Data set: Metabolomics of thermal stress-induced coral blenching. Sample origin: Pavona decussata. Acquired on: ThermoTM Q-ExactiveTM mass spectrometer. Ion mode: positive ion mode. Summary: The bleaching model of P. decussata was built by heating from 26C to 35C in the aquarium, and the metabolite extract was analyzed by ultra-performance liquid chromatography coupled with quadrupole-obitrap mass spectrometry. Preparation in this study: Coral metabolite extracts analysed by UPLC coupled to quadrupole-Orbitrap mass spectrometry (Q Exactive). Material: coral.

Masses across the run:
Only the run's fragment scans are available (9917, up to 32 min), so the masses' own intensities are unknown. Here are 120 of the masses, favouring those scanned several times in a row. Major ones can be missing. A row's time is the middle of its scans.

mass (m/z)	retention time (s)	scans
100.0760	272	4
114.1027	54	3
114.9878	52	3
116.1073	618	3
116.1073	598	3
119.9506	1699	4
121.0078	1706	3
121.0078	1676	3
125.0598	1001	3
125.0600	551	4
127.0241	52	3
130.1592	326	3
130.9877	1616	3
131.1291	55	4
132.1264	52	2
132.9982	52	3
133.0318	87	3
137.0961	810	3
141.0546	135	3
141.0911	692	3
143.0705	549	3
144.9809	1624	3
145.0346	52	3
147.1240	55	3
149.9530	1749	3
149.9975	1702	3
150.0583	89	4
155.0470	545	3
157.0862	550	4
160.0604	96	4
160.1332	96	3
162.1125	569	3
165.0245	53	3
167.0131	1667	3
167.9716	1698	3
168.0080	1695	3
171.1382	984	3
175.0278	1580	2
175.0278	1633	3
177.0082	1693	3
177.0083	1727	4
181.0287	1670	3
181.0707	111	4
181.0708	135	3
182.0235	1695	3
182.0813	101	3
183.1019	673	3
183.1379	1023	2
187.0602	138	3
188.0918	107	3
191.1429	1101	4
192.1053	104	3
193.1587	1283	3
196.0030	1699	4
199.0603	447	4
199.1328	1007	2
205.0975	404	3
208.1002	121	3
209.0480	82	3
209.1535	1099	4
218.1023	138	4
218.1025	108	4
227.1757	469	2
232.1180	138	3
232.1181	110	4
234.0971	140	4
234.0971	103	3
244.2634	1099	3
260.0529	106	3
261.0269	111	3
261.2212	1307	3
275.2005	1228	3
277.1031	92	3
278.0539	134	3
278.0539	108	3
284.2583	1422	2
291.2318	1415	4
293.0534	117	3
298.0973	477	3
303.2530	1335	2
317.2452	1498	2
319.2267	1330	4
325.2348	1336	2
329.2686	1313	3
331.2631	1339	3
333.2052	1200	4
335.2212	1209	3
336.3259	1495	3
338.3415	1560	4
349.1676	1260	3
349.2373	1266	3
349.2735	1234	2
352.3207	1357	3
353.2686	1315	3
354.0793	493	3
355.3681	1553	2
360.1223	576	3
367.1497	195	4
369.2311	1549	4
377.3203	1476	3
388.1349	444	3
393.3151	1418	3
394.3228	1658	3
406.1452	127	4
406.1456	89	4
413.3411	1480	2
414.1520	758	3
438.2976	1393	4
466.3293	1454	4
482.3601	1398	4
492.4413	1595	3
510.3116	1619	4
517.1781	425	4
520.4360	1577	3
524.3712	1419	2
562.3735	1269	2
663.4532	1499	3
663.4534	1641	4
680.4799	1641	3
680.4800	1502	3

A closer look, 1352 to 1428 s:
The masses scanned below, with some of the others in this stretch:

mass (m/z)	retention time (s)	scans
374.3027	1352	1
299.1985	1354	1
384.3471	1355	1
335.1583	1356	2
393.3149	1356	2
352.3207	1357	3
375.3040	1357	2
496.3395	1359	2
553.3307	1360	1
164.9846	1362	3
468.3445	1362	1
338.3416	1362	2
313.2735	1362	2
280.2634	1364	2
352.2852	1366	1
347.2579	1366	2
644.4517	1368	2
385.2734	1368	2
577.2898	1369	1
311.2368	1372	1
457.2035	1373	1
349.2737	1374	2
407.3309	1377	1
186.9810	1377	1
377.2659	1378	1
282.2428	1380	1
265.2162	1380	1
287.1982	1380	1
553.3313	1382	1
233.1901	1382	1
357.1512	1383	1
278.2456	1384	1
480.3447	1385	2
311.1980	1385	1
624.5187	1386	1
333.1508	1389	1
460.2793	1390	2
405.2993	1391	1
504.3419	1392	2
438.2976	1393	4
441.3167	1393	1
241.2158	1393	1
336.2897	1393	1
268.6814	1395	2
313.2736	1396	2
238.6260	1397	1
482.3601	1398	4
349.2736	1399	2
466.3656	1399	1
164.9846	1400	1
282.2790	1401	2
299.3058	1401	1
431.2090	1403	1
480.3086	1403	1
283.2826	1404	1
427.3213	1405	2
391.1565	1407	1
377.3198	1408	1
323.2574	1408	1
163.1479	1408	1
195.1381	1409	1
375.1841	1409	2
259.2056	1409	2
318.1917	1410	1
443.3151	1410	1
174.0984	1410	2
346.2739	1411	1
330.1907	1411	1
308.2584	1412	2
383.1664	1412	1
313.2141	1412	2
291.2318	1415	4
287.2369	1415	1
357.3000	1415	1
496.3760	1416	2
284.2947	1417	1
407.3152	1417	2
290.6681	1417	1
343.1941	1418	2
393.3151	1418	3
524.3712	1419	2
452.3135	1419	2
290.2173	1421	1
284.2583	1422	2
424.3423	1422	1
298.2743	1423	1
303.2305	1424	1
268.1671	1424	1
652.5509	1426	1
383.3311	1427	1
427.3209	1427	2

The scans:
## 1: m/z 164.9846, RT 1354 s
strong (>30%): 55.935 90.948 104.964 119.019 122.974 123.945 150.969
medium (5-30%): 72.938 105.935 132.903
Likely inorganic or metal-containing ion. Confidence 0.80.

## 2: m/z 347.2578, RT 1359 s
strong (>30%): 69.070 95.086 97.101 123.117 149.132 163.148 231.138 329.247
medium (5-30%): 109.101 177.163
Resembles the [M+H-H2O]+ spectrum of FA 20:3 (m/z 289.2526); the precursor differs by +C2H2O2. (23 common, 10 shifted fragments) Ion formula C22H35O3+. Treat the relationship as a lead only.
Peak assignments: 69.070 C5H9+ | 95.086 C7H11+ | 97.101 C7H13+ | 109.101 C8H13+ | 123.117 C9H15+ | 149.132 C11H17+ (C11H18O3 lost) | 163.148 C12H19+ (C10H16O3 lost) | 177.163 C13H21+ (C9H14O3 lost) | 231.138 C15H19O2+ (C7H16O lost) | 329.247 C22H33O2+ (H2O lost)

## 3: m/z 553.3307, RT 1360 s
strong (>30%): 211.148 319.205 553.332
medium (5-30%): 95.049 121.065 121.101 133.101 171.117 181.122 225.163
Formula only (level 4): ion C37H45O4+; adduct uncertain.
Peak assignments: 95.049 C6H7O+ | 121.065 C8H9O+ | 121.101 C9H13+ | 133.101 C10H13+ | 171.117 C13H15+ | 181.122 C11H17O2+ | 211.148 C16H19+ | 225.163 C17H21+ | 319.205 C23H27O+ | 553.332 precursor

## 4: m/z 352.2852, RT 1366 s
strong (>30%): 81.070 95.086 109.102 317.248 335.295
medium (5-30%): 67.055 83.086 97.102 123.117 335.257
Likely formula C21H34O3 ([M+NH4]+, ion C21H38NO3+). Confidence 0.97.
Peak assignments: 67.055 C5H7+ | 81.070 C6H9+ | 83.086 C6H11+ | 95.086 C7H11+ | 97.102 C7H13+ | 109.102 C8H13+ | 123.117 C9H15+ | 317.248 C21H33O2+ (H2O + NH3 lost)

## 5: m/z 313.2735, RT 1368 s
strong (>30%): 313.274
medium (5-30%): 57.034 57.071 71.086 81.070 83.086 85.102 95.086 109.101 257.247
Probably MG 16:0, C19H38O4, as [M+H-H2O]+. Confidence 0.84.
Peak assignments: 57.034 C3H5O+ | 57.071 C4H9+ | 71.086 C5H11+ | 81.070 C6H9+ | 83.086 C6H11+ | 85.102 C6H13+ | 95.086 C7H11+ | 109.101 C8H13+ | 257.247 C16H33O2+ (C3H4O lost) | 313.274 precursor

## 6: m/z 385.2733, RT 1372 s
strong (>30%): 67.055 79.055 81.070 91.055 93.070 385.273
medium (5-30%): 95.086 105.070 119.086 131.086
Composition C25H37O3+; not identified further. Confidence 0.99.
Peak assignments: 67.055 C5H7+ | 79.055 C6H7+ | 81.070 C6H9+ | 91.055 C7H7+ | 93.070 C7H9+ | 95.086 C7H11+ | 105.070 C8H9+ | 119.086 C9H11+ | 131.086 C10H11+ | 385.273 precursor

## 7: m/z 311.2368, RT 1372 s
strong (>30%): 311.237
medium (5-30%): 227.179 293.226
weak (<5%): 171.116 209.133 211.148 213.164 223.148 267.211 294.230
Composition C22H31O+; not identified further. Confidence 0.99.
Peak assignments: 171.116 C13H15+ (C9H16O lost) | 209.133 C16H17+ (C6H14O lost) | 211.148 C16H19+ (C6H12O lost) | 213.164 C16H21+ (C6H10O lost) | 223.148 C17H19+ (C5H12O lost) | 227.179 C17H23+ (C5H8O lost) | 267.211 C20H27+ (C2H4O lost) | 293.226 C22H29+ (H2O lost) | 311.237 precursor

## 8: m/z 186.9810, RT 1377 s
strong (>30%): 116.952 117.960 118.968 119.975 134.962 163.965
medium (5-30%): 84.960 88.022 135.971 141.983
Likely inorganic or metal-containing ion. Confidence 0.80.

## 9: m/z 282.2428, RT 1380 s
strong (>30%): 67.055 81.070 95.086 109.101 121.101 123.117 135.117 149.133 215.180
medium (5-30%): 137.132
Composition C17H32NO2+; not identified further. Confidence 1.00.
Peak assignments: 67.055 C5H7+ | 81.070 C6H9+ | 95.086 C7H11+ (C10H21NO2 lost) | 109.101 C8H13+ (C9H19NO2 lost) | 121.101 C9H13+ (C8H19NO2 lost) | 123.117 C9H15+ (C8H17NO2 lost) | 135.117 C10H15+ (C7H17NO2 lost) | 137.132 C10H17+ (C7H15NO2 lost) | 149.133 C11H17+ (C6H15NO2 lost) | 215.180 C16H23+

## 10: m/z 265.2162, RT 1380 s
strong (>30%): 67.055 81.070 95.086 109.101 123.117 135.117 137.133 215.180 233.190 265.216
Composition C17H29O2+; not identified further. Confidence 1.00.
Peak assignments: 67.055 C5H7+ (C12H22O2 lost) | 81.070 C6H9+ (C11H20O2 lost) | 95.086 C7H11+ (C10H18O2 lost) | 109.101 C8H13+ (C9H16O2 lost) | 123.117 C9H15+ (C8H14O2 lost) | 135.117 C10H15+ (C7H14O2 lost) | 137.133 C10H17+ (C7H12O2 lost) | 215.180 C16H23+ | 233.190 C16H25O+ (CH4O lost) | 265.216 precursor

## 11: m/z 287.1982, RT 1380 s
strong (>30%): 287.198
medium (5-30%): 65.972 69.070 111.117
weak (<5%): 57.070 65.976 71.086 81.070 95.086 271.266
A weak lead: FA 16:3 methyl ester, C17H28O2, [M+Na]+. This ion alone may not settle the call. Confidence 0.55.
Peak assignments: 57.070 C4H9+ | 69.070 C5H9+ | 71.086 C5H11+ | 81.070 C6H9+ | 95.086 C7H11+ (C10H17NaO2 lost) | 111.117 C8H15+ (C9H13NaO2 lost) | 287.198 precursor

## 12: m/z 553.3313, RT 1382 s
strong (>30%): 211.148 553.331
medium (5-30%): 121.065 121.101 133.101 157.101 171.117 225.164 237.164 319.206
Level 4: C37H45O4+.
Peak assignments: 121.065 C8H9O+ | 121.101 C9H13+ | 133.101 C10H13+ | 157.101 C12H13+ | 171.117 C13H15+ | 211.148 C16H19+ | 225.164 C17H21+ | 237.164 C18H21+ | 319.206 C23H27O+ | 553.331 precursor

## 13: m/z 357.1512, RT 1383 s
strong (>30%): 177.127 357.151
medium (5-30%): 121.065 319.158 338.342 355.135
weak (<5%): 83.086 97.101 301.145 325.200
Low-mass fragments fit 121.065 C8H9O+, 97.101 C7H13+, 83.086 C6H11+.

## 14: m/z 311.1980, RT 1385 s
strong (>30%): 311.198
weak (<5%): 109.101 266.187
Composition C19H28NaO2+; not identified further. This ion alone may not settle the call. Confidence 0.92.
Peak assignments: 109.101 C8H13+ | 311.198 precursor

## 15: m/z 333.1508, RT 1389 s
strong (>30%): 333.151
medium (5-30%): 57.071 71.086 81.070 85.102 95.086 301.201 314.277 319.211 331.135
Low-mass fragments fit 95.086 C7H11+, 85.102 C6H13+, 81.070 C6H9+, 71.086 C5H11+, 57.071 C4H9+.

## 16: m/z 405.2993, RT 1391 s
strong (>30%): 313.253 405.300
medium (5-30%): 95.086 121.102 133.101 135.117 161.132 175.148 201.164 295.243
Composition C25H41O4+; not identified further. Confidence 1.00. Class: Glycerolipids.
Peak assignments: 95.086 C7H11+ | 121.102 C9H13+ | 133.101 C10H13+ | 135.117 C10H15+ | 161.132 C12H17+ | 175.148 C13H19+ | 201.164 C15H21+ | 295.243 C22H31+ | 313.253 C22H33O+ (C3H8O3 lost) | 405.300 precursor

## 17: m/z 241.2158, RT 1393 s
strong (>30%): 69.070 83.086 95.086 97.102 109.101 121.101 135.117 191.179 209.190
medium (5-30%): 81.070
Likely formula C15H28O2 ([M+H]+, ion C15H29O2+). Confidence 0.77. Class: Fatty Acyls.
Peak assignments: 69.070 C5H9+ (C10H20O2 lost) | 81.070 C6H9+ (C9H20O2 lost) | 83.086 C6H11+ (C9H18O2 lost) | 95.086 C7H11+ (C8H18O2 lost) | 97.102 C7H13+ (C8H16O2 lost) | 109.101 C8H13+ (C7H16O2 lost) | 121.101 C9H13+ | 191.179 C14H23+ | 209.190 C14H25O+ (CH4O lost)

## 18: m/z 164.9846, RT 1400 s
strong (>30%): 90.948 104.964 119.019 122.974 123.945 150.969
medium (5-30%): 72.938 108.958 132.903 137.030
Likely inorganic or metal-containing ion. Confidence 0.80.

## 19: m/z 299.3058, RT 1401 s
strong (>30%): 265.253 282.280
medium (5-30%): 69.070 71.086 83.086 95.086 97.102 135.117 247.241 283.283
Likely formula C18H38N2O ([M+H]+, ion C18H39N2O+). Confidence 0.88. Class: Fatty Acyls.
Peak assignments: 69.070 C5H9+ | 71.086 C5H11+ | 83.086 C6H11+ | 95.086 C7H11+ | 97.102 C7H13+ | 135.117 C10H15+ | 282.280 C18H36NO+ (NH3 lost)

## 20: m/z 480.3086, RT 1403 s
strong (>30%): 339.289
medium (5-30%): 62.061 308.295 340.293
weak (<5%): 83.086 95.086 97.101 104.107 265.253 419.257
Lipid: LPE 18:1 (C23H46NO7P, [M+H]+). The chain is known only by its carbons and double bonds.
Peak assignments: 62.061 C2H8NO+ | 265.253 C18H33O+ | 308.295 C20H38NO+ (C3H9O6P lost) | 339.289 C21H39O3+ (C2H8NO4P lost)

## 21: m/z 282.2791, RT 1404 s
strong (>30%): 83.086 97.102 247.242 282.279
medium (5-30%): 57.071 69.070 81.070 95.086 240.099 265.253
Elutes with scan 19, and the two masses fit one molecule, C18H38N2O, as [M+H]+ there and [M+H-NH3]+ here. From this scan alone: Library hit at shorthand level: FA 18:1 amide | C18H35NO | [M+H]+. Compound class: fatty acid amide.
Peak assignments: 57.071 C4H9+ | 69.070 C5H9+ | 81.070 C6H9+ | 83.086 C6H11+ (C12H25NO lost) | 95.086 C7H11+ (C11H25NO lost) | 97.102 C7H13+ (C11H23NO lost) | 247.242 C18H31+ (H2O + NH3 lost) | 265.253 C18H33O+ (NH3 lost) | 282.279 precursor

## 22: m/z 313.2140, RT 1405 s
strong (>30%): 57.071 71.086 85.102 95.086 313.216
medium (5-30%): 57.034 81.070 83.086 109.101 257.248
Composition C19H30NaO2+; not identified further. This ion alone may not settle the call. Confidence 0.98.
Peak assignments: 57.034 C3H5O+ | 57.071 C4H9+ | 71.086 C5H11+ | 81.070 C6H9+ | 83.086 C6H11+ | 85.102 C6H13+ | 95.086 C7H11+ | 109.101 C8H13+ | 313.216 precursor

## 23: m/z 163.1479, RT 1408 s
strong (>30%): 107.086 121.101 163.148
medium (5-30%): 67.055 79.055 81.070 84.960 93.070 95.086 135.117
Composition C12H19+; not identified further. Confidence 0.99.
Peak assignments: 67.055 C5H7+ (C7H12 lost) | 79.055 C6H7+ (C6H12 lost) | 81.070 C6H9+ (C6H10 lost) | 93.070 C7H9+ (C5H10 lost) | 95.086 C7H11+ (C5H8 lost) | 107.086 C8H11+ (C4H8 lost) | 121.101 C9H13+ (C3H6 lost) | 135.117 C10H15+ (C2H4 lost) | 163.148 precursor

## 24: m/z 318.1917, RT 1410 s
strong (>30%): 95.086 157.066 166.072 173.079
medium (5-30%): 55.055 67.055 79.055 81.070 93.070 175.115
Low-mass fragments fit 95.086 C7H11+, 93.070 C7H9+, 81.070 C6H9+, 67.055 C5H7+, 55.055 C4H7+.

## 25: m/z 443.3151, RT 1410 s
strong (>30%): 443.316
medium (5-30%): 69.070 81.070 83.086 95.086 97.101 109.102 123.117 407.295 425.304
Composition C28H43O4+; not identified further. Confidence 1.00.
Peak assignments: 69.070 C5H9+ | 81.070 C6H9+ | 83.086 C6H11+ | 95.086 C7H11+ | 97.101 C7H13+ | 109.102 C8H13+ | 123.117 C9H15+ | 407.295 C28H39O2+ (2 H2O lost) | 443.316 precursor

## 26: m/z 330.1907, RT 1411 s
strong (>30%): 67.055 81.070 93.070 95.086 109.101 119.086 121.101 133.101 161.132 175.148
Tentative formulas, best first: C16H28NO6+, score 0.84. Under C16H28NO6+: assigned product ions: 175.148 C13H19+, 161.132 C12H17+, 133.101 C10H13+, 121.101 C9H13+, 119.086 C9H11+, 109.101 C8H13+, 95.086 C7H11+, 93.070 C7H9+, 81.070 C6H9+, 67.055 C5H7+.

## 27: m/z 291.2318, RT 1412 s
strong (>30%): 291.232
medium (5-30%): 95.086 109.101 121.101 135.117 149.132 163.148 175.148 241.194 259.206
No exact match. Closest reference: FA 18:3;O ([M+H-H2O]+ 277.2162), shifted by +14.0157 (+CH2). (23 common, 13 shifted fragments) That gives C19H31O2+. Reads as one more CH2 (methylated form or homolog). The scaffold is a hypothesis.
Peak assignments: 95.086 C7H11+ (C12H20O2 lost) | 109.101 C8H13+ (C11H18O2 lost) | 121.101 C9H13+ (C10H18O2 lost) | 135.117 C10H15+ (C9H16O2 lost) | 149.132 C11H17+ (C8H14O2 lost) | 163.148 C12H19+ (C7H12O2 lost) | 175.148 C13H19+ (C6H12O2 lost) | 259.206 C18H27O+ (CH4O lost) | 291.232 precursor

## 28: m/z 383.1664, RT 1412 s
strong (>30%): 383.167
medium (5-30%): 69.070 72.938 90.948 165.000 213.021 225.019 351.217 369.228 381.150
Low-mass fragments fit 69.070 C5H9+.

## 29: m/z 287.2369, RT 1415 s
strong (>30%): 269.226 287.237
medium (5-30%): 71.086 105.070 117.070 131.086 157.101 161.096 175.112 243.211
Composition C20H31O+; not identified further. Confidence 1.00. Class: Fatty Acyls.
Peak assignments: 71.086 C5H11+ | 105.070 C8H9+ (C12H22O lost) | 117.070 C9H9+ (C11H22O lost) | 131.086 C10H11+ (C10H20O lost) | 157.101 C12H13+ (C8H18O lost) | 161.096 C11H13O+ (C9H18 lost) | 175.112 C12H15O+ (C8H16 lost) | 243.211 C18H27+ (C2H4O lost) | 269.226 C20H29+ (H2O lost) | 287.237 precursor

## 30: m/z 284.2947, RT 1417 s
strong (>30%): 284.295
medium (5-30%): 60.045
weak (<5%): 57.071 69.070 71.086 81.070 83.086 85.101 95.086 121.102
Likely formula C18H37NO ([M+H]+, ion C18H38NO+). Confidence 0.94.
Peak assignments: 57.071 C4H9+ | 60.045 C2H6NO+ | 69.070 C5H9+ | 71.086 C5H11+ | 81.070 C6H9+ | 83.086 C6H11+ | 85.101 C6H13+ (C12H25NO lost) | 95.086 C7H11+ | 121.102 C9H13+ | 284.295 precursor
Ranked candidates for C18H37NO [M+H]+: N-hexadecylacetamide, CCCCCCCCCCCCCCCCNC(C)=O 40% | other 60%

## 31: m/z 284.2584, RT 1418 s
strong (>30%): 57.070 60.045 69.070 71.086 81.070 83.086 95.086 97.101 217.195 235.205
Composition C17H34NO2+; not identified further. Confidence 0.99.
Peak assignments: 57.070 C4H9+ | 60.045 C2H6NO+ | 69.070 C5H9+ | 71.086 C5H11+ | 81.070 C6H9+ | 83.086 C6H11+ | 95.086 C7H11+ (C10H23NO2 lost) | 97.101 C7H13+ (C10H21NO2 lost) | 217.195 C16H25+ | 235.205 C16H27O+

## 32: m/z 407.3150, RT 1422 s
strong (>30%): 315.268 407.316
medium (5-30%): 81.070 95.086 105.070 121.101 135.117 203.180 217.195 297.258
Composition C25H43O4+; not identified further. Confidence 1.00.
Peak assignments: 81.070 C6H9+ | 95.086 C7H11+ | 105.070 C8H9+ | 121.101 C9H13+ | 135.117 C10H15+ | 203.180 C15H23+ | 217.195 C16H25+ (C9H18O4 lost) | 297.258 C22H33+ | 315.268 C22H35O+ (C3H8O3 lost) | 407.316 precursor

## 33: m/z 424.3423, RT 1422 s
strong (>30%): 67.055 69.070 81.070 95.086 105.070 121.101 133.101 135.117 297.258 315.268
Likely formula C25H42O4 ([M+NH4]+, ion C25H46NO4+). Confidence 0.99.
Peak assignments: 67.055 C5H7+ | 69.070 C5H9+ | 81.070 C6H9+ | 95.086 C7H11+ | 105.070 C8H9+ | 121.101 C9H13+ | 133.101 C10H13+ | 135.117 C10H15+ | 297.258 C22H33+ | 315.268 C22H35O+

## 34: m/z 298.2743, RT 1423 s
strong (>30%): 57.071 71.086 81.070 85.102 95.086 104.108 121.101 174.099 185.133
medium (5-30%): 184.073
Composition C18H36NO2+; not identified further. Confidence 1.00.
Peak assignments: 57.071 C4H9+ | 71.086 C5H11+ | 81.070 C6H9+ | 85.102 C6H13+ | 95.086 C7H11+ | 104.108 C5H14NO+ (C13H22O lost) | 121.101 C9H13+

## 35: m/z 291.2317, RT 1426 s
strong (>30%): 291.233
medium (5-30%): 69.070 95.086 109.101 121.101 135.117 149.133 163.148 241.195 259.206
Composition C19H31O2+; not identified further. Confidence 1.00.
Peak assignments: 69.070 C5H9+ | 95.086 C7H11+ (C12H20O2 lost) | 109.101 C8H13+ (C11H18O2 lost) | 121.101 C9H13+ (C10H18O2 lost) | 135.117 C10H15+ (C9H16O2 lost) | 149.133 C11H17+ (C8H14O2 lost) | 163.148 C12H19+ (C7H12O2 lost) | 241.195 C18H25+ | 259.206 C18H27O+ (CH4O lost) | 291.233 precursor

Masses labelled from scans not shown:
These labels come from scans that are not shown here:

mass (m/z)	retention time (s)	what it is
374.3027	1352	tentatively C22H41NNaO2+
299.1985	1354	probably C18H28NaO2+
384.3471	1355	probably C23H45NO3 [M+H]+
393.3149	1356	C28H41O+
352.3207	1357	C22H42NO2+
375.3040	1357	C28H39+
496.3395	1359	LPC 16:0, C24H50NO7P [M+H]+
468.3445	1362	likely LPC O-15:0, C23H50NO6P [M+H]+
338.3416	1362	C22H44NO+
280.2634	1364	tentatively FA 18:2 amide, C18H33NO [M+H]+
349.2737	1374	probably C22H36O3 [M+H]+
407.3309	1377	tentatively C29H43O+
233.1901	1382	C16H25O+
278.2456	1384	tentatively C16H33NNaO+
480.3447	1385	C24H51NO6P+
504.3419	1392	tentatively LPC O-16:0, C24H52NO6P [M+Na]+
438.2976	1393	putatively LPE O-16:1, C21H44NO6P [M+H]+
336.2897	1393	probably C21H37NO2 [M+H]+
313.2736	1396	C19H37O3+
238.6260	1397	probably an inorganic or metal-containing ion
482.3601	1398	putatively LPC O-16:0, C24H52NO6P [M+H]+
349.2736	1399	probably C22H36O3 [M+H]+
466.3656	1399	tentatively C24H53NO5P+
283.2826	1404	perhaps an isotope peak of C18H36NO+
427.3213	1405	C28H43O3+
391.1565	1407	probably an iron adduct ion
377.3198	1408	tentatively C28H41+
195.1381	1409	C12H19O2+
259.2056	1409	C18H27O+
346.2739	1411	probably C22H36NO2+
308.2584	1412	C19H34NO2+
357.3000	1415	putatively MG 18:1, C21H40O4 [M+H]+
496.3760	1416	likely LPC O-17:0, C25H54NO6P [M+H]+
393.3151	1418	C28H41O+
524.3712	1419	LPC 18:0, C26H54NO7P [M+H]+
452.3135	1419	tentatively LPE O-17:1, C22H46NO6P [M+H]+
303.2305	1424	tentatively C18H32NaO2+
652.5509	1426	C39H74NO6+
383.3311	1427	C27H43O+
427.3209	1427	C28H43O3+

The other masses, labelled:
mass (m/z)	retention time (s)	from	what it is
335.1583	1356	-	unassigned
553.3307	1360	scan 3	C37H45O4+
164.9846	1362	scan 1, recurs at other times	probably an inorganic or metal-containing ion (perhaps background, or a peak's tail)
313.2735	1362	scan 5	likely MG 16:0, C19H38O4 [M+H-H2O]+
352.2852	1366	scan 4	probably C21H34O3 [M+NH4]+
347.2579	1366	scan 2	C22H35O3+
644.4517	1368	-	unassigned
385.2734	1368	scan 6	C25H37O3+
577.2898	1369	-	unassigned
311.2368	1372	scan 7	C22H31O+
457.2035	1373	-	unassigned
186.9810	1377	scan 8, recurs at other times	probably an inorganic or metal-containing ion (perhaps background, or a peak's tail)
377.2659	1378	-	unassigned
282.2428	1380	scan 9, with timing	probably [M+NH4]+ of the molecule that gives 287.1982 (tentatively FA 16:3 methyl ester)
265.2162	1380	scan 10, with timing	probably [M+H]+ of the molecule that gives 287.1982 (tentatively FA 16:3 methyl ester)
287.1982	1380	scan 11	tentatively FA 16:3 methyl ester, C17H28O2 [M+Na]+
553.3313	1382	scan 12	C37H45O4+
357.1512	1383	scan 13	unassigned
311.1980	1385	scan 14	probably C19H28NaO2+
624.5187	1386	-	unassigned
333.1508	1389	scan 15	unassigned
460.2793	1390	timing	probably [M+Na]+ of the molecule that gives 438.2976 (putatively LPE O-16:1)
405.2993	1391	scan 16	C25H41O4+
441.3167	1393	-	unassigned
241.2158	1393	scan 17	probably C15H28O2 [M+H]+
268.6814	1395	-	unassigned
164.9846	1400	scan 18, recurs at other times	probably an inorganic or metal-containing ion (perhaps background, or a peak's tail)
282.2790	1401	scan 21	putatively FA 18:1 amide, C18H35NO [M+H]+, usually a lab contaminant
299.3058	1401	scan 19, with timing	probably [M+NH4]+ of the molecule that gives 282.2790 (putatively FA 18:1 amide), usually a lab contaminant
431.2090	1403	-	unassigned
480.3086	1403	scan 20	LPE 18:1, C23H46NO7P [M+H]+
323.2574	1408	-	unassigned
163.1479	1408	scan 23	C12H19+
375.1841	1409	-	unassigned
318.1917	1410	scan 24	unassigned
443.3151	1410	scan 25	C28H43O4+
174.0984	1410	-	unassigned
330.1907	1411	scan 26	unassigned
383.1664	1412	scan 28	unassigned
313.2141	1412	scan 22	probably C19H30NaO2+
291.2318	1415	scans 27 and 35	C19H31O2+
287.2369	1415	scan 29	C20H31O+
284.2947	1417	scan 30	probably C18H37NO [M+H]+
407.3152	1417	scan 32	C25H43O4+
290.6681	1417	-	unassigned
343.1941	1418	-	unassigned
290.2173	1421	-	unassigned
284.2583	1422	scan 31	C17H34NO2+
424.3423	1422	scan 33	probably C25H42O4 [M+NH4]+
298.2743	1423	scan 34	C18H36NO2+
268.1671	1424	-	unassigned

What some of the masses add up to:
- At 1380 s, 3 masses probably come from one molecule, tentatively FA 16:3 methyl ester (C17H28O2): 287.1982 [M+Na]+, 265.2162 [M+H]+ and 282.2428 [M+NH4]+.
- At 1393 s, 2 masses probably come from one molecule, putatively LPE O-16:1 (C21H44NO6P): 438.2976 [M+H]+ and 460.2793 [M+Na]+.
- At 1401 s, 2 masses probably come from one molecule, putatively FA 18:1 amide (C18H35NO), usually a lab contaminant: 282.2790 [M+H]+ and 299.3058 [M+NH4]+.